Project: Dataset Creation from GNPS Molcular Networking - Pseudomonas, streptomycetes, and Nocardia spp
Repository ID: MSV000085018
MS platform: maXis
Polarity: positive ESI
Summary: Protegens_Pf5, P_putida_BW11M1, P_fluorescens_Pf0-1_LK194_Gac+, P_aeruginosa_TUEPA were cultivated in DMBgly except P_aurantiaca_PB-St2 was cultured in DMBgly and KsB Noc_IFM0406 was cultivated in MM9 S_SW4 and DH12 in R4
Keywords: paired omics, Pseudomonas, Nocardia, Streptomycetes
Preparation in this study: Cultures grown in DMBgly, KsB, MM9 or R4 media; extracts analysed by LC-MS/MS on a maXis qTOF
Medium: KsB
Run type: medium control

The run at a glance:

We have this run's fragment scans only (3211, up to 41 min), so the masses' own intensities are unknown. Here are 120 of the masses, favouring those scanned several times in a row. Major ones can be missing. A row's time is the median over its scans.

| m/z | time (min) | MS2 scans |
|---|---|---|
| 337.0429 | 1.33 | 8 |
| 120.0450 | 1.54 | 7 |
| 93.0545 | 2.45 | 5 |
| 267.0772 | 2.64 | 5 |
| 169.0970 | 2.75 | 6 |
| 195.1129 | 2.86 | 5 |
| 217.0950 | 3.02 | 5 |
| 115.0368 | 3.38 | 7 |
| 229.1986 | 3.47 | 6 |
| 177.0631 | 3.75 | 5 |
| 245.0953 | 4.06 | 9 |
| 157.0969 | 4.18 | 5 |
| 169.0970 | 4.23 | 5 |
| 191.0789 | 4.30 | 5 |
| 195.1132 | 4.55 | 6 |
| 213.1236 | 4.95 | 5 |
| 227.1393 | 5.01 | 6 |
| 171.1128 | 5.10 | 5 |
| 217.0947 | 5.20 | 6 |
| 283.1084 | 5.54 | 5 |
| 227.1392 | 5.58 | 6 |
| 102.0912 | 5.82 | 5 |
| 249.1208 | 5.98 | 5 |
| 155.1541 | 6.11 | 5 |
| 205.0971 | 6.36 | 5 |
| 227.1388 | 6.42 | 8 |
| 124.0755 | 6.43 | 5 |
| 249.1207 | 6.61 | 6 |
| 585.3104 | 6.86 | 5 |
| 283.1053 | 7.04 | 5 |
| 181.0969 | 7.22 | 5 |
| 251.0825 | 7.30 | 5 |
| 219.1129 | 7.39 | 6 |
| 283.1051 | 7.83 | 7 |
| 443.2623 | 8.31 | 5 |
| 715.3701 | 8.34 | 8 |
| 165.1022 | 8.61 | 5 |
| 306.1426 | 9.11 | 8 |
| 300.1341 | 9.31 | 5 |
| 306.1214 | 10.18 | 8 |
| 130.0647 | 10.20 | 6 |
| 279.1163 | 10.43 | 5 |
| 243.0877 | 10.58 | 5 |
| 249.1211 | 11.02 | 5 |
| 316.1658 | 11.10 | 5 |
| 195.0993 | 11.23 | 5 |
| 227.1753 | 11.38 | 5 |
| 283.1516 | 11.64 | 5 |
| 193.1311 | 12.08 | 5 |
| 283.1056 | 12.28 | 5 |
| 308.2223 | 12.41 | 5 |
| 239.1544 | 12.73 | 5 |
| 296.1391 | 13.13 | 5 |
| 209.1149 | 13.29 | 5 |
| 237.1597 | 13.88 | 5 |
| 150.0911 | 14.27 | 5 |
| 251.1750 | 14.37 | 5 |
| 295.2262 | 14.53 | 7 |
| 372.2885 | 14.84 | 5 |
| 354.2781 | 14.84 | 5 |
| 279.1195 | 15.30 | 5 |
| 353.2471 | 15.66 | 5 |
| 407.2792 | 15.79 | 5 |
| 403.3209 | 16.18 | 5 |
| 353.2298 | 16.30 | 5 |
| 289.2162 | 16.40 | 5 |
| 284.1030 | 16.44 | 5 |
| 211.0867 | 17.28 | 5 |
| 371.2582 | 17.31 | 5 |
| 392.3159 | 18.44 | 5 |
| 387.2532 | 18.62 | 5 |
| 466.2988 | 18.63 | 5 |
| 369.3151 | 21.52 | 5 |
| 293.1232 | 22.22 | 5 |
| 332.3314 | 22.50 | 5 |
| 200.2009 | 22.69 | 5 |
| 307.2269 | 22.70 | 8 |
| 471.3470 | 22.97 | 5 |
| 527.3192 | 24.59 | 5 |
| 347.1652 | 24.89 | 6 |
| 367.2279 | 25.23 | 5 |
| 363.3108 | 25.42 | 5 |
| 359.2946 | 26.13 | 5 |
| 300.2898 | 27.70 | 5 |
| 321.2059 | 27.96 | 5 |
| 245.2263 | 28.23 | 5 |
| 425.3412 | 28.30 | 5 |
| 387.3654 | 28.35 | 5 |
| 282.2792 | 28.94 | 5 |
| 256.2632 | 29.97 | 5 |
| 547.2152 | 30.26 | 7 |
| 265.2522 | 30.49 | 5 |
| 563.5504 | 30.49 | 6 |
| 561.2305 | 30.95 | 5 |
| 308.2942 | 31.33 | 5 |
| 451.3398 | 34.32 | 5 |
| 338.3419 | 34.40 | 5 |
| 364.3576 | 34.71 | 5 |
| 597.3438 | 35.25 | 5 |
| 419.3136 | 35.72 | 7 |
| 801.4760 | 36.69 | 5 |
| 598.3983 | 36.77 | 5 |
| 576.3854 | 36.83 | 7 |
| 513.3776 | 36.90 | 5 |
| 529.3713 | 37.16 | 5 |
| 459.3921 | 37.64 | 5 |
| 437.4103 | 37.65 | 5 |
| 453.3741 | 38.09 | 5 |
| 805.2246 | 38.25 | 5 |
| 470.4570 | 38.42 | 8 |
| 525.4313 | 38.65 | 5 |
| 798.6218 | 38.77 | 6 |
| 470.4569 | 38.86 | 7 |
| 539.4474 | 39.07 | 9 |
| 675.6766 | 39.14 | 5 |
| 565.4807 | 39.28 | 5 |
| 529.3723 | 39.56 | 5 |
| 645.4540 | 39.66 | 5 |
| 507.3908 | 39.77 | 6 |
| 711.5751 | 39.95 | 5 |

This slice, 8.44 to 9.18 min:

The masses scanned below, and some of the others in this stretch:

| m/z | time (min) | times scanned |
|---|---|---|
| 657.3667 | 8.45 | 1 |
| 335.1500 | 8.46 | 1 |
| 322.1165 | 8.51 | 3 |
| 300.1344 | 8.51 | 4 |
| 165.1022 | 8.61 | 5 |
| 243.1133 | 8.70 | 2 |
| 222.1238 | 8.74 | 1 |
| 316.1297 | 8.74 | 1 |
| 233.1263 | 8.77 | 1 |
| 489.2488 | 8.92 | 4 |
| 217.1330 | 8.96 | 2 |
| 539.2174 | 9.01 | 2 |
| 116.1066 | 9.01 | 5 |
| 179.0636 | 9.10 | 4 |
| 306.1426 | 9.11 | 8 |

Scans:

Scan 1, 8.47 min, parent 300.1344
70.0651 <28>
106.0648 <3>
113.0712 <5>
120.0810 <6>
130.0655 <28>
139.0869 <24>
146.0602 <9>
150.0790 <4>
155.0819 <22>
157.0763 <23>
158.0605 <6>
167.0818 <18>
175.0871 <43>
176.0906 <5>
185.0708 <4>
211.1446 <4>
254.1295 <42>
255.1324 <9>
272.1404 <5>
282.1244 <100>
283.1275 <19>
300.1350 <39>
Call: Tentatively O=C1C2CC3(O)c4ccccc4NC3N2C(=O)C2CCCN12 or a related isomer (C16H17N3O3, [M+H]+). Estimated probability 0.50. Likely class: Indoles and derivatives.
Assigned peaks: 70.0651 C4H8N+; 113.0712 C5H9N2O+; 120.0810 C8H10N+; 130.0655 C9H8N+; 139.0869 C7H11N2O+; 146.0602 C9H8NO+; 155.0819 C7H11N2O2+; 157.0763 C10H9N2+; 158.0605 C10H8NO+; 167.0818 C8H11N2O2+; 175.0871 C10H11N2O+; 254.1295 C15H16N3O+; 272.1404 C15H18N3O2+; 282.1244 C16H16N3O2+; 300.1350 C16H18N3O3+ (precursor)
Ranked candidates for C16H17N3O3 [M+H]+: O=C1C2CC3(O)c4ccccc4NC3N2C(=O)C2CCCN12, p=0.32; something else, p=0.68

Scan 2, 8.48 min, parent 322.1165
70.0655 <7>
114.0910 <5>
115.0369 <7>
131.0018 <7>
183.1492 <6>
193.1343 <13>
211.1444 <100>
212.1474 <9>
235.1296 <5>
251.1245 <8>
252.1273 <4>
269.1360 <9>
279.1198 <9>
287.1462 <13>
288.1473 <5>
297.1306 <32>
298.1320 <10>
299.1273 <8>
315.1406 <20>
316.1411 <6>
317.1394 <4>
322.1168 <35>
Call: Comes out with scan 1, and the two masses fit one molecule, C16H17N3O3, as [M+H]+ there and [M+Na]+ here. So this ion is probably C16H17N3NaO3+.

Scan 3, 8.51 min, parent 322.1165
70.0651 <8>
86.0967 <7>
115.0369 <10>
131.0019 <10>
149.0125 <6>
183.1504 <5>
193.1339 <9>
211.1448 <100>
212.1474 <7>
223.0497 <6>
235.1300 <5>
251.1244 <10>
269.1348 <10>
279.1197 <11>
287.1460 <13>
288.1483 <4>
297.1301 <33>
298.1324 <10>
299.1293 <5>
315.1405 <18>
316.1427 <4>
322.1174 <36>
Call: Comes out with scan 1, and together they fit one molecule, C16H17N3O3, as [M+H]+ there and [M+Na]+ here. So this ion is probably C16H17N3NaO3+.

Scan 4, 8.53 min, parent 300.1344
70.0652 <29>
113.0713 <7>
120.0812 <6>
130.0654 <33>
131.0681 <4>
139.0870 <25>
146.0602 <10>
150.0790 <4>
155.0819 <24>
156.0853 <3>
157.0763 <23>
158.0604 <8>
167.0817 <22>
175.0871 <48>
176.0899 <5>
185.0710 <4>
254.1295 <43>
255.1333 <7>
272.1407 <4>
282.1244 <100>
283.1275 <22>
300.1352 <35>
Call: Level 3: related to the [M+H]+ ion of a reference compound, CC(C)CC1NC(=O)C2CC3(O)c4ccccc4NC3N2C1=O, with -CH4 (-16.0313 Da). Formula C16H17N3O3, [M+H]+. The link is tentative.
Assigned peaks: 70.0652 C4H8N+; 120.0812 C8H10N+; 130.0654 C9H8N+; 139.0870 C7H11N2O+; 146.0602 C9H8NO+; 155.0819 C7H11N2O2+; 157.0763 C10H9N2+; 158.0604 C10H8NO+; 167.0817 C8H11N2O2+; 175.0871 C10H11N2O+; 185.0710 C11H9N2O+; 254.1295 C15H16N3O+; 272.1407 C15H18N3O2+; 282.1244 C16H16N3O2+; 300.1352 C16H18N3O3+ (precursor)

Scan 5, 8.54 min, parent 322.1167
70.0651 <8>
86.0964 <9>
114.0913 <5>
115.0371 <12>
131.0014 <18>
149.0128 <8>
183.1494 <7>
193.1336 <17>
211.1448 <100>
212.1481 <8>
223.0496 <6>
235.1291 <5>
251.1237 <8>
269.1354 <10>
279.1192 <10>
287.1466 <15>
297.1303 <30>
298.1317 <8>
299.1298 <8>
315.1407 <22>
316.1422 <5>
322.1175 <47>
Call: Comes out with scan 1, and the two masses fit one molecule, C16H17N3O3, as [M+H]+ there and [M+Na]+ here. So this ion is probably C16H17N3NaO3+.

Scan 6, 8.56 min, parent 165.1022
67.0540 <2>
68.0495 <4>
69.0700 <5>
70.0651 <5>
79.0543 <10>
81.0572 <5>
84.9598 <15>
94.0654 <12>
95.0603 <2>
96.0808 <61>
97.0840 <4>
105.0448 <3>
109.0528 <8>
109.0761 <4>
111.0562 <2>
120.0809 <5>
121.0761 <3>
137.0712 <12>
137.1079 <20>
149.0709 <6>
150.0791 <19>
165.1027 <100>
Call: C9H13N2O+; most likely C9H12N2O as [M+H]+. No structure assigned. Estimated probability 0.91.
Assigned peaks: 67.0540 C5H7+; 68.0495 C4H6N+; 69.0700 C5H9+; 70.0651 C4H8N+; 79.0543 C6H7+; 94.0654 C6H8N+; 96.0808 C6H10N+; 105.0448 C6H5N2+; 109.0528 C6H7NO+•; 109.0761 C6H9N2+; 120.0809 C8H10N+; 121.0761 C7H9N2+; 137.0712 C7H9N2O+; 137.1079 C8H13N2+; 149.0709 C8H9N2O+; 150.0791 C8H10N2O+•; 165.1027 C9H13N2O+ (precursor)

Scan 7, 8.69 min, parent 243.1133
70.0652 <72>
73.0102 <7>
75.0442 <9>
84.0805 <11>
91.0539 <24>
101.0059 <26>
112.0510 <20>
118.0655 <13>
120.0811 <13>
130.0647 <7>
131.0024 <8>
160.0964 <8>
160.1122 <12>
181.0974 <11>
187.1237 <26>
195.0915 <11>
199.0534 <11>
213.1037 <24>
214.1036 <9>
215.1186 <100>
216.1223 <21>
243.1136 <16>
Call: Neutral losses: CO to 215.1186, CH2O to 213.1037. Tentative formulas, best first: C14H15N2O2+, score 0.62. Assuming C14H15N2O2+: peaks explained: 215.1186 C13H15N2O+, 213.1037 C13H13N2O+, 195.0915 C13H11N2+, 187.1237 C12H15N2+, 160.1122 C11H14N+, 130.0647 C9H8N+, 120.0811 C8H10N+, 118.0655 C8H8N+, 91.0539 C7H7+, 84.0805 C5H10N+, 75.0442 C3H7O2+, 70.0652 C4H8N+.

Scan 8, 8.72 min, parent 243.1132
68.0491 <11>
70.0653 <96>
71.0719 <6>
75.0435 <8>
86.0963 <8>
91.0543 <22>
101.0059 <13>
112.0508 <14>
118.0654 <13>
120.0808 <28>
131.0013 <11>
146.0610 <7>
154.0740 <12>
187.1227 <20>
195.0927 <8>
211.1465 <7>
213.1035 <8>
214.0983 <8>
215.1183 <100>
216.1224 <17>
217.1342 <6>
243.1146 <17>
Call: C14H15N2O2+; most likely C14H14N2O2 as [M+H]+. No structure assigned. Estimated probability 0.80.
Assigned peaks: 68.0491 C4H6N+; 70.0653 C4H8N+; 75.0435 C3H7O2+; 91.0543 C7H7+; 118.0654 C8H8N+; 120.0808 C8H10N+; 146.0610 C9H8NO+; 154.0740 C7H10N2O2+•; 187.1227 C12H15N2+; 195.0927 C13H11N2+; 213.1035 C13H13N2O+; 215.1183 C13H15N2O+; 243.1146 C14H15N2O2+ (precursor)
Ranked candidates: O=C1NC(=Cc2ccccc2)C(=O)N2CCCC12 as [M+H]+, p=0.23; cyclo(-L-Phe-D-6-Hyp), O=C1C(Cc2ccccc2)N=C(O)C2(O)CCCN12 as [M+H-H2O]+, p=0.10; O=C1NC(C(O)c2ccccc2)C(=O)N2CCCC12 as [M+H-H2O]+, p=0.06; Penicillatide B, O=C1NC(O)(Cc2ccccc2)C(=O)N2CCCC12 as [M+H-H2O]+, p=0.04; something else, p=0.57

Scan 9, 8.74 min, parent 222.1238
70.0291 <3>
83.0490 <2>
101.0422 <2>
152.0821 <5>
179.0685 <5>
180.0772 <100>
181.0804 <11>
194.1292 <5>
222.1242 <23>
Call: Tentative composition C11H16N3O2+. Estimated probability 0.64.
Assigned peaks: 152.0821 C7H10N3O+; 180.0772 C8H10N3O2+; 194.1292 C10H16N3O+; 222.1242 C11H16N3O2+ (precursor)

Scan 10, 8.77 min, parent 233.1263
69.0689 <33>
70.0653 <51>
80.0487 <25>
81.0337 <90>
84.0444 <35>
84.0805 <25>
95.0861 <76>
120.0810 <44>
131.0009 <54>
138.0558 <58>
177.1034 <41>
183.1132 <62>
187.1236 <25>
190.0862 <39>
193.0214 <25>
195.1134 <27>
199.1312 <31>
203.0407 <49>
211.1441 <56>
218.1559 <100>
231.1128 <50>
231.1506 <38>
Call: Tentative composition C11H18N2NaO2+. Another ion of the same compound would help confirm this. Estimated probability 0.90.
Assigned peaks: 70.0653 C4H8N+; 80.0487 C5H6N+; 81.0337 C5H5O+; 84.0444 C4H6NO+; 84.0805 C5H10N+; 95.0861 C7H11+; 120.0810 C8H10N+; 138.0558 C7H8NO2+; 177.1034 C10H13N2O+; 183.1132 C9H15N2O2+; 195.1134 C10H15N2O2+

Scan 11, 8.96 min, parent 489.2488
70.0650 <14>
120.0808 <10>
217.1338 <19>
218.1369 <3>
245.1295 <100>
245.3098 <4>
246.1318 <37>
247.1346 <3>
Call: Composition C28H33N4O4+; not identified further. Estimated probability 1.00.
Assigned peaks: 70.0650 C4H8N+; 120.0808 C8H10N+; 217.1338 C13H17N2O+; 245.1295 C14H17N2O2+

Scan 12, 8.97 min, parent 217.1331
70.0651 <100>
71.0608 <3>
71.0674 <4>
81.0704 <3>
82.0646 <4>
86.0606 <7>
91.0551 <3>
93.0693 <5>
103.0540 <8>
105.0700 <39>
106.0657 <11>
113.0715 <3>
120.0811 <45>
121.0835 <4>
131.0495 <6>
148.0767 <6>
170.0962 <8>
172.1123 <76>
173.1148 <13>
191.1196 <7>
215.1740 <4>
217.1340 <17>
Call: Composition C13H17N2O+; not identified further. May be an in-source fragment. Estimated probability 1.00.
Assigned peaks: 70.0651 C4H8N+; 86.0606 C4H8NO+; 93.0693 C7H9+; 103.0540 C8H7+; 105.0700 C8H9+; 106.0657 C7H8N+; 120.0811 C8H10N+; 131.0495 C9H7O+; 148.0767 C9H10NO+; 170.0962 C12H12N+; 172.1123 C12H14N+; 217.1340 C13H17N2O+ (precursor)

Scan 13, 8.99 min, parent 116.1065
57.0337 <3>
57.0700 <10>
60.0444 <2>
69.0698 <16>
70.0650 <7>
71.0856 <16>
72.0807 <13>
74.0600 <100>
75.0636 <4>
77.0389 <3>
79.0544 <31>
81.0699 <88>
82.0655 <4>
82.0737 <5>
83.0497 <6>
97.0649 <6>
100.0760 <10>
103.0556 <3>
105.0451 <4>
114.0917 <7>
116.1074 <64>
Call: Composition C6H14NO+; not identified further. Estimated probability 1.00.
Assigned peaks: 57.0700 C4H9+; 69.0698 C5H9+; 70.0650 C4H8N+; 71.0856 C5H11+; 72.0807 C4H10N+; 74.0600 C3H8NO+; 81.0699 C6H9+; 100.0760 C5H10NO+; 116.1074 C6H14NO+ (precursor)

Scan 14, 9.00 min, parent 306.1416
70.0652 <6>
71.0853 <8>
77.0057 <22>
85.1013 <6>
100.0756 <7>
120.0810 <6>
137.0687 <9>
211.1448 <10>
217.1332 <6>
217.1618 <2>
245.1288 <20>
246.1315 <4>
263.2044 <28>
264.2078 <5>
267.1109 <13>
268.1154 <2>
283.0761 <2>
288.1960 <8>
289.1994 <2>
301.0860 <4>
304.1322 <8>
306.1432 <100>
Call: Small ions: 120.0810 C8H10N+, 85.1013 C6H13+, 71.0853 C5H11+, 70.0652 C4H8N+.

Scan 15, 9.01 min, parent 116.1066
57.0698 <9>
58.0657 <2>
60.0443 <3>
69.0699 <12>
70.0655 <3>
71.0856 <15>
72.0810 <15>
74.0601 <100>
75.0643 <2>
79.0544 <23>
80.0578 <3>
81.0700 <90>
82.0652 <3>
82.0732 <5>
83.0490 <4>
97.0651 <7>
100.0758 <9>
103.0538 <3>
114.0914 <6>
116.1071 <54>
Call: Composition C6H14NO+; not identified further. Estimated probability 1.00.
Assigned peaks: 57.0698 C4H9+; 69.0699 C5H9+; 71.0856 C5H11+; 72.0810 C4H10N+; 74.0601 C3H8NO+; 81.0700 C6H9+; 100.0758 C5H10NO+; 116.1071 C6H14NO+ (precursor)

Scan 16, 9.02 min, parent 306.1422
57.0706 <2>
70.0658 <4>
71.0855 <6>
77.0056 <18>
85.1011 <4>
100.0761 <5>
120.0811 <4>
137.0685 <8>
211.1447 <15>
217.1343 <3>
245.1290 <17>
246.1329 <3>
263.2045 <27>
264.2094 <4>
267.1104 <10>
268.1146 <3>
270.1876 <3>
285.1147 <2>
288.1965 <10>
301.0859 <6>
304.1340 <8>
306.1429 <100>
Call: Small ions: 120.0811 C8H10N+, 100.0761 C5H10NO+, 85.1011 C6H13+, 71.0855 C5H11+, 70.0658 C4H8N+, 57.0706 C4H9+.

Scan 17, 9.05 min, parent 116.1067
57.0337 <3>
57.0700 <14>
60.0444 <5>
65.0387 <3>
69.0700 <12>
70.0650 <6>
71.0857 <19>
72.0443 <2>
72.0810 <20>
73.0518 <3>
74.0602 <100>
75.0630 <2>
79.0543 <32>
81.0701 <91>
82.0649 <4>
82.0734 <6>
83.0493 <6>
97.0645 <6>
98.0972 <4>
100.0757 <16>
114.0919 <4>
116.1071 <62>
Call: Composition C6H14NO+; not identified further. Estimated probability 1.00.
Assigned peaks: 57.0700 C4H9+; 60.0444 C2H6NO+; 69.0700 C5H9+; 70.0650 C4H8N+; 71.0857 C5H11+; 72.0810 C4H10N+; 74.0602 C3H8NO+; 81.0701 C6H9+; 82.0649 C5H8N+; 100.0757 C5H10NO+; 116.1071 C6H14NO+ (precursor)

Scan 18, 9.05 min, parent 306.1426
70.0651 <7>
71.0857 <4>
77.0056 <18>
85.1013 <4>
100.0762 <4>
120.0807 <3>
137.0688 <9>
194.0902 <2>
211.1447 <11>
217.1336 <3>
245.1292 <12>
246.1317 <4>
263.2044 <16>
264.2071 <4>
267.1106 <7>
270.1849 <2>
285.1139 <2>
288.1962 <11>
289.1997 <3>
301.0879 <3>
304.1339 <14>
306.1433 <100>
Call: Small ions: 120.0807 C8H10N+, 100.0762 C5H10NO+, 85.1013 C6H13+, 71.0857 C5H11+, 70.0651 C4H8N+.

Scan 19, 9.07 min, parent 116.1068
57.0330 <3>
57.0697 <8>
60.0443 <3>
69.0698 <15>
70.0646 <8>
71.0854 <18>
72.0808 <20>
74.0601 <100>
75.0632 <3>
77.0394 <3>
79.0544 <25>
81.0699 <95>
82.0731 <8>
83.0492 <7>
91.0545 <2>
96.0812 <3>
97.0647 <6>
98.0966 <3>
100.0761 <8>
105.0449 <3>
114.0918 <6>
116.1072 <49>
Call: Composition C6H14NO+; not identified further. Estimated probability 1.00.
Assigned peaks: 57.0697 C4H9+; 69.0698 C5H9+; 70.0646 C4H8N+; 71.0854 C5H11+; 72.0808 C4H10N+; 74.0601 C3H8NO+; 81.0699 C6H9+; 100.0761 C5H10NO+; 116.1072 C6H14NO+ (precursor)

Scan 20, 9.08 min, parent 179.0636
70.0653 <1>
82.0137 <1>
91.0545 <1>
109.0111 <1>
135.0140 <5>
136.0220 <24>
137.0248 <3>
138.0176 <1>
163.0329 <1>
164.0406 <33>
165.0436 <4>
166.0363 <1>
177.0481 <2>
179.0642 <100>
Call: [M+H]+ of C9H10N2S; best candidate, uncertain: N,N-dimethyl-1,3-benzothiazol-2-amine, CN(C)c1nc2ccccc2s1. Estimated probability 0.67.
Assigned peaks: 109.0111 C6H5S+; 135.0140 C7H5NS+•; 136.0220 C7H6NS+; 164.0406 C8H8N2S+•; 179.0642 C9H11N2S+ (precursor)
Ranked candidates for C9H10N2S [M+H]+: N,N-dimethyl-1,3-benzothiazol-2-amine, CN(C)c1nc2ccccc2s1, p=0.67; something else, p=0.33

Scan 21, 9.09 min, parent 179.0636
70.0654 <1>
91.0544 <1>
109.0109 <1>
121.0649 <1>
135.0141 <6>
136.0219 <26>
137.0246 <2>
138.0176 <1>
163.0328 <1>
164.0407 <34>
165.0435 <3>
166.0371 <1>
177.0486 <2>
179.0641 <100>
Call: [M+H]+ of C9H10N2S; best candidate, uncertain: N,N-dimethyl-1,3-benzothiazol-2-amine, CN(C)c1nc2ccccc2s1. Estimated probability 0.67.
Assigned peaks: 109.0109 C6H5S+; 135.0141 C7H5NS+•; 136.0219 C7H6NS+; 164.0407 C8H8N2S+•; 179.0641 C9H11N2S+ (precursor)
Ranked candidates for C9H10N2S [M+H]+: N,N-dimethyl-1,3-benzothiazol-2-amine, CN(C)c1nc2ccccc2s1, p=0.67; something else, p=0.33

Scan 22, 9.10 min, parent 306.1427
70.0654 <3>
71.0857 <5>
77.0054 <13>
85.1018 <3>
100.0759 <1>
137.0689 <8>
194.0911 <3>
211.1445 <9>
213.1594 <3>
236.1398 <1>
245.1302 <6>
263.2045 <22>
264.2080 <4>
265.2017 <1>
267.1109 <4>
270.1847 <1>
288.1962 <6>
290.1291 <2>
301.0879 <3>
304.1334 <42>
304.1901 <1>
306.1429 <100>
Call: Small ions: 85.1018 C6H13+, 71.0857 C5H11+, 70.0654 C4H8N+.

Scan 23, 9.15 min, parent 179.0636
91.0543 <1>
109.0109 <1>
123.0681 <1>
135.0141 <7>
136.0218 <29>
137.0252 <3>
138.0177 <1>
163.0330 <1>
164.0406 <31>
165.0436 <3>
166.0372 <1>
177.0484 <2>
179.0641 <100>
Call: [M+H]+ of C9H10N2S; best candidate, uncertain: N,N-dimethyl-1,3-benzothiazol-2-amine, CN(C)c1nc2ccccc2s1. Estimated probability 0.67.
Assigned peaks: 109.0109 C6H5S+; 135.0141 C7H5NS+•; 136.0218 C7H6NS+; 164.0406 C8H8N2S+•; 179.0641 C9H11N2S+ (precursor)
Ranked candidates for C9H10N2S [M+H]+: N,N-dimethyl-1,3-benzothiazol-2-amine, CN(C)c1nc2ccccc2s1, p=0.67; something else, p=0.33

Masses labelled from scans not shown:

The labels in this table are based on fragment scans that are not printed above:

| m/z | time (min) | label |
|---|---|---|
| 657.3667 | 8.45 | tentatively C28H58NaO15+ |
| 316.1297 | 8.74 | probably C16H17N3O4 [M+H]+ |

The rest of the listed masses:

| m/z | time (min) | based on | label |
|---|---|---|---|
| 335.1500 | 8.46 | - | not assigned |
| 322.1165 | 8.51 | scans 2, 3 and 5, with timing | probably [M+Na]+ of the molecule that gives 300.1344 (tentatively O=C1C2CC3(O)c4ccccc4NC3N2C(=O)C2CCCN12 or an isomer) |
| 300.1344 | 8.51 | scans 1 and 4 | tentatively O=C1C2CC3(O)c4ccccc4NC3N2C(=O)C2CCCN12 or an isomer, C16H17N3O3 [M+H]+ |
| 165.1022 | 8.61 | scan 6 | probably C9H12N2O [M+H]+ |
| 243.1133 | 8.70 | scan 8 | probably C14H14N2O2 [M+H]+ |
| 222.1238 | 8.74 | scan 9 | tentatively C11H16N3O2+ |
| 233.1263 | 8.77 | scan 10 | tentatively C11H18N2NaO2+ |
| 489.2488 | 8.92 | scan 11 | C28H33N4O4+ |
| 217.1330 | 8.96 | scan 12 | C13H17N2O+ |
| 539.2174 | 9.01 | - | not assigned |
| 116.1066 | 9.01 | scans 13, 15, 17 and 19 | C6H14NO+ |
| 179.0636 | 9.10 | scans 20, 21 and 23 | tentatively N,N-dimethyl-1,3-benzothiazol-2-amine, C9H10N2S [M+H]+, usually a lab contaminant |
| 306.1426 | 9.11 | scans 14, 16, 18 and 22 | not assigned |

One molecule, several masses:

- At 8.51 min, 2 masses probably come from one molecule, tentatively O=C1C2CC3(O)c4ccccc4NC3N2C(=O)C2CCCN12 or an isomer (C16H17N3O3): 300.1344 [M+H]+ and 322.1165 [M+Na]+.